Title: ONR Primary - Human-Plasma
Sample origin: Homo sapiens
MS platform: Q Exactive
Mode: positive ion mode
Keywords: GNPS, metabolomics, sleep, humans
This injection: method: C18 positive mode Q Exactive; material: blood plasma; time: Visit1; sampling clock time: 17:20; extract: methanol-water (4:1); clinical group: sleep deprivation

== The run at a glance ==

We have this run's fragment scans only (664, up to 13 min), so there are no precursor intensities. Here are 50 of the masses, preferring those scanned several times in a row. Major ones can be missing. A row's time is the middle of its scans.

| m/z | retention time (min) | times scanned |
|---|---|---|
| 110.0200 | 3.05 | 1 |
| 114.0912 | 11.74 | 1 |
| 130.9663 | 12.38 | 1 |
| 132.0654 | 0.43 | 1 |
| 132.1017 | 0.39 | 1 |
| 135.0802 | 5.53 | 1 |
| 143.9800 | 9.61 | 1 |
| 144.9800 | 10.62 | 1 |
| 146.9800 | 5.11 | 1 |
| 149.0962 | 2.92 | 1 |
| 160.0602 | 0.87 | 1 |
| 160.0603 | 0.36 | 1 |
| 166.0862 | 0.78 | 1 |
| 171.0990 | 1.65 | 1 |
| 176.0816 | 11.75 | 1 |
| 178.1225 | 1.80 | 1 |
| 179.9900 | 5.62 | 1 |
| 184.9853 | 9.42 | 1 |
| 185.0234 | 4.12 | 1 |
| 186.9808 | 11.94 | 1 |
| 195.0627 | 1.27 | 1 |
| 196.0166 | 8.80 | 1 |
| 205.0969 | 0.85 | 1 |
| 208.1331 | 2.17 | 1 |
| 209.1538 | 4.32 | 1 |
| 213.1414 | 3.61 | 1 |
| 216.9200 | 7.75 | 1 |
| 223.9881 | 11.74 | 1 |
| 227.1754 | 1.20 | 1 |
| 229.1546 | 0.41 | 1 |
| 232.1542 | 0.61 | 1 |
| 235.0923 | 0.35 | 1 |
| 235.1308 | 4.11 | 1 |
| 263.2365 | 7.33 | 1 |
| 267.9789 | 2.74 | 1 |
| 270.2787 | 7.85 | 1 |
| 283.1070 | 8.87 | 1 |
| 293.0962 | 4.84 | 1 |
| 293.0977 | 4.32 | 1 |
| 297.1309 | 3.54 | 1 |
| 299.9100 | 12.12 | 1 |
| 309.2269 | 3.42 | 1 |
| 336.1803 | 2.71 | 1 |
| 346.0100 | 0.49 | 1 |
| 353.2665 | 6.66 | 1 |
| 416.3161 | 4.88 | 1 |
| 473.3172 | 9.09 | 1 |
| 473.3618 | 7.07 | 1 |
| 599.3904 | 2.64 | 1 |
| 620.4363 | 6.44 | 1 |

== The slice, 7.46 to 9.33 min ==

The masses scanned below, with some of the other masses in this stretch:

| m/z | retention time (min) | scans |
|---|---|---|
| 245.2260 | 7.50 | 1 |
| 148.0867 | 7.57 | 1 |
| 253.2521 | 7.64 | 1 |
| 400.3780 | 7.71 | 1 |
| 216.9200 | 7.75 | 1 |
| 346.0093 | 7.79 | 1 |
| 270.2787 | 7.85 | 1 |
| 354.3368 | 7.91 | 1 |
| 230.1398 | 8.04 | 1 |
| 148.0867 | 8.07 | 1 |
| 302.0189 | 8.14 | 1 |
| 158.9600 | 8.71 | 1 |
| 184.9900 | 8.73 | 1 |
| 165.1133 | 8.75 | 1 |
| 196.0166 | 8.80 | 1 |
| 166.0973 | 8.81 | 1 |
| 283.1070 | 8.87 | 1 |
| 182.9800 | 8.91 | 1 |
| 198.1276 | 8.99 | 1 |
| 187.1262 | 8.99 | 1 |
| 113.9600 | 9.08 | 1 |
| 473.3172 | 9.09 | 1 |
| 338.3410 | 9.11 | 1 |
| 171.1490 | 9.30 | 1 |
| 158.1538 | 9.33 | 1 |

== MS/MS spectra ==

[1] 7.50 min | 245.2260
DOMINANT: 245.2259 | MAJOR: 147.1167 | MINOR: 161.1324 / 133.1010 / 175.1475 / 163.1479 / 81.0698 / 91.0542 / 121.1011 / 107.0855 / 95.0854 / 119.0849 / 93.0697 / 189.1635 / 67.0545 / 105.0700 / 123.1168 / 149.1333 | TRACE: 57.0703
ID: Ion formula C18H29+; adduct and structure open.
Fragment ions: m/z 57.0703 C4H9+; m/z 67.0545 C5H7+; m/z 81.0698 C6H9+; m/z 91.0542 C7H7+; m/z 93.0697 C7H9+; m/z 95.0854 C7H11+; m/z 105.0700 C8H9+; m/z 107.0855 C8H11+; m/z 119.0849 C9H11+; m/z 121.1011 C9H13+; m/z 123.1168 C9H15+; m/z 133.1010 C10H13+; m/z 147.1167 C11H15+ (C7H14 lost); m/z 149.1333 C11H17+ (C7H12 lost); m/z 161.1324 C12H17+ (C6H12 lost); m/z 163.1479 C12H19+ (C6H10 lost); m/z 175.1475 C13H19+ (C5H10 lost); m/z 189.1635 C14H21+ (C4H8 lost); m/z 245.2259 precursor

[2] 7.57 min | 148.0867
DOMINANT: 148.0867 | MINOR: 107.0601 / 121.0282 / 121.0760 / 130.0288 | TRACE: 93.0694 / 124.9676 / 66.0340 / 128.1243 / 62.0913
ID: Ion formula C8H10N3+; adduct and structure open.
Fragment ions: m/z 66.0340 C4H4N+ (C4H6N2 lost); m/z 93.0694 C7H9+ (CHN3 lost); m/z 107.0601 C6H7N2+ (C2H3N lost); m/z 121.0760 C7H9N2+ (HCN lost); m/z 148.0867 precursor

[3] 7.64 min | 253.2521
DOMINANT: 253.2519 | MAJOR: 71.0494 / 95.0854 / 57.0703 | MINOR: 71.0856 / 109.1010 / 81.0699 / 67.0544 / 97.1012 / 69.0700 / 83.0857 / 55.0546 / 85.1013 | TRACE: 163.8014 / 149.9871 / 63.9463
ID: Ion formula C17H33O+; adduct and structure open.
Fragment ions: m/z 55.0546 C4H7+; m/z 57.0703 C4H9+; m/z 67.0544 C5H7+; m/z 69.0700 C5H9+; m/z 71.0494 C4H7O+; m/z 71.0856 C5H11+; m/z 81.0699 C6H9+; m/z 83.0857 C6H11+; m/z 85.1013 C6H13+; m/z 95.0854 C7H11+; m/z 97.1012 C7H13+; m/z 109.1010 C8H13+; m/z 253.2519 precursor

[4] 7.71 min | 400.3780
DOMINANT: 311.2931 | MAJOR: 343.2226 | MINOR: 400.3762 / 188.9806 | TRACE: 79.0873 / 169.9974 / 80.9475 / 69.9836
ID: Ion formula C24H50NO3+; adduct and structure open.
Possible structures for C24H50NO3 [M]+ (probability): 46% 2-hydroxyethyl-dimethyl-(2-octadecanoyloxyethyl)azanium, CCCCCCCCCCCCCCCCCC(=O)OCC[N+](C)(C)CCO; 54% other
Fragment ions: m/z 311.2931 C20H39O2+ (C4H11NO lost); m/z 400.3762 precursor

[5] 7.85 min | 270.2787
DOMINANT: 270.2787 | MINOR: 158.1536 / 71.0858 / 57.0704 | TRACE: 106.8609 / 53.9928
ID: C17H36NO+; most likely C17H35NO as [M+H]+. No structure assigned.
Possible structures for C17H35NO [M+H]+ (probability): 28% N,N-bis(2-ethylhexyl)formamide, CCCCC(CC)CN(C=O)CC(CC)CCCC; 6% N,N-dioctylformamide, CCCCCCCCN(C=O)CCCCCCCC; 4% N-octylnonanamide, CCCCCCCCNC(=O)CCCCCCCC; 62% other
Fragment ions: m/z 57.0704 C4H9+; m/z 71.0858 C5H11+; m/z 158.1536 C9H20NO+; m/z 270.2787 precursor

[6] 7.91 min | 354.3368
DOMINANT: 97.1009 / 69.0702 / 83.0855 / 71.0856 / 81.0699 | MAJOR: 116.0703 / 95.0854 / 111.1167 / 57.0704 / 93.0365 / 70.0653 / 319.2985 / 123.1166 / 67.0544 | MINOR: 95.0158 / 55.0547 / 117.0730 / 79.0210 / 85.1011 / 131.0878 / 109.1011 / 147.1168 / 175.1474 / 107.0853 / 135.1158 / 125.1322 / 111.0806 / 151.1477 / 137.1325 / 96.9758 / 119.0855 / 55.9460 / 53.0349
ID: Ion formula C22H44NO2+; adduct and structure open.
Fragment ions: m/z 55.0547 C4H7+; m/z 57.0704 C4H9+; m/z 67.0544 C5H7+; m/z 69.0702 C5H9+; m/z 70.0653 C4H8N+; m/z 71.0856 C5H11+; m/z 81.0699 C6H9+; m/z 83.0855 C6H11+; m/z 85.1011 C6H13+; m/z 95.0854 C7H11+; m/z 97.1009 C7H13+; m/z 107.0853 C8H11+; m/z 109.1011 C8H13+; m/z 111.0806 C7H11O+; m/z 111.1167 C8H15+; m/z 116.0703 C5H10NO2+; m/z 119.0855 C9H11+; m/z 123.1166 C9H15+; m/z 125.1322 C9H17+; m/z 135.1158 C10H15+; m/z 137.1325 C10H17+; m/z 147.1168 C11H15+; m/z 151.1477 C11H19+; m/z 175.1474 C13H19+; m/z 319.2985 C22H39O+ (H2O + NH3 lost)

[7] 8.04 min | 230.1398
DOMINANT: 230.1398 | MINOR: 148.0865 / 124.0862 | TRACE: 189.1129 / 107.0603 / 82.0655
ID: Ion formula C12H16N5+; adduct and structure open.
Fragment ions: m/z 82.0655 C5H8N+; m/z 107.0603 C6H7N2+; m/z 124.0862 C6H10N3+; m/z 148.0865 C8H10N3+ (C4H6N2 lost); m/z 189.1129 C10H13N4+ (C2H3N lost); m/z 230.1398 precursor

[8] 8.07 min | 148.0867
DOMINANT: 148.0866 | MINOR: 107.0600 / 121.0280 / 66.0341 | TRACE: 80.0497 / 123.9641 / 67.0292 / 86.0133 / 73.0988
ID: Ion formula C8H10N3+; adduct and structure open.
Fragment ions: m/z 66.0341 C4H4N+ (C4H6N2 lost); m/z 67.0292 C3H3N2+ (C5H7N lost); m/z 80.0497 C5H6N+ (C3H4N2 lost); m/z 107.0600 C6H7N2+ (C2H3N lost); m/z 148.0866 precursor

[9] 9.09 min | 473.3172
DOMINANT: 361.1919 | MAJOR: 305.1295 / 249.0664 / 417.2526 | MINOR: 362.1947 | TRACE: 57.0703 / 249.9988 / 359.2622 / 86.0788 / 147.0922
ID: C29H46O3P+; most likely C29H45O3P as [M+H]+. No structure assigned.
Possible structures for C29H45O3P [M+H]+ (probability): 25% CC(C)(C)c1ccc(OP(C)(=O)Oc2ccc(C(C)(C)C)cc2C(C)(C)C)c(C(C)(C)C)c1; 14% bis(2,4-ditert-butylphenyl) methyl phosphite, COP(Oc1ccc(C(C)(C)C)cc1C(C)(C)C)Oc1ccc(C(C)(C)C)cc1C(C)(C)C; 11% Cc1cc(C(C)(C)C)c(OP(O)Oc2ccc(C(C)(C)C)cc2C(C)(C)C)c(C(C)(C)C)c1; 50% other
Fragment ions: m/z 249.0664 C13H14O3P+; m/z 305.1295 C17H22O3P+; m/z 361.1919 C21H30O3P+

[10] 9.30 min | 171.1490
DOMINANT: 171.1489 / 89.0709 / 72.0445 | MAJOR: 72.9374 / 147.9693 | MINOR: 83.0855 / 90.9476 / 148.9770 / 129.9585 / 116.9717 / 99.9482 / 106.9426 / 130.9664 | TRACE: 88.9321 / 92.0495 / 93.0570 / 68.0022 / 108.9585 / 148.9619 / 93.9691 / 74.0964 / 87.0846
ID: C9H19N2O+; most likely C9H18N2O as [M+H]+. No structure assigned.
Possible structures for C9H18N2O [M+H]+ (probability): 42% 3-Cyclohexyl-1,1-dimethylurea, CN(C)C(=O)NC1CCCCC1; 58% other
Fragment ions: m/z 72.0445 C3H6NO+ (C6H13N lost); m/z 83.0855 C6H11+ (C3H8N2O lost); m/z 89.0709 C3H9N2O+ (C6H10 lost); m/z 92.0495 C6H6N+; m/z 171.1489 precursor

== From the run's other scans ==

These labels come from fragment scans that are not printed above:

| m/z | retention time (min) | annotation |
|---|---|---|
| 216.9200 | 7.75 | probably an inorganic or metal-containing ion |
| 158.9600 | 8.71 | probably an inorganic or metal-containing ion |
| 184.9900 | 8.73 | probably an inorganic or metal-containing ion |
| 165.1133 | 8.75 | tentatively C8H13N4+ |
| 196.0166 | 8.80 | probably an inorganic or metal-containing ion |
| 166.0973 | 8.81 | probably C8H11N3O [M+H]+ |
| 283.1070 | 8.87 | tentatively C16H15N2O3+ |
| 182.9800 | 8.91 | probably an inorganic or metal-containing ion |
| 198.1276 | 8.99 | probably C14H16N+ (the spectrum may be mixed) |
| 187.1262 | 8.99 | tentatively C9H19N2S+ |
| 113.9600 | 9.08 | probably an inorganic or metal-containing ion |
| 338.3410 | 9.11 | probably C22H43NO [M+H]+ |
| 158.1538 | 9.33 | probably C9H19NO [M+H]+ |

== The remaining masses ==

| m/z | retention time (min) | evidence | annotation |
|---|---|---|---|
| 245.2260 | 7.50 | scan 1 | C18H29+ |
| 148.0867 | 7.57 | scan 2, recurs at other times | C8H10N3+ (perhaps background, or a peak's tail) |
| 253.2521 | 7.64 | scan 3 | C17H33O+ |
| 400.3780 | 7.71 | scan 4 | C24H50NO3+ |
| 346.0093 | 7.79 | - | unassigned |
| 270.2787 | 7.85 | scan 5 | probably C17H35NO [M+H]+ |
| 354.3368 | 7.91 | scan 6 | C22H44NO2+ |
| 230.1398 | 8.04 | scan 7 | C12H16N5+ |
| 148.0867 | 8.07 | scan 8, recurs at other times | C8H10N3+ (perhaps background, or a peak's tail) |
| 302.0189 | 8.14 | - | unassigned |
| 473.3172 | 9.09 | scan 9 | probably C29H45O3P [M+H]+ |
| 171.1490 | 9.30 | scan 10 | probably C9H18N2O [M+H]+ |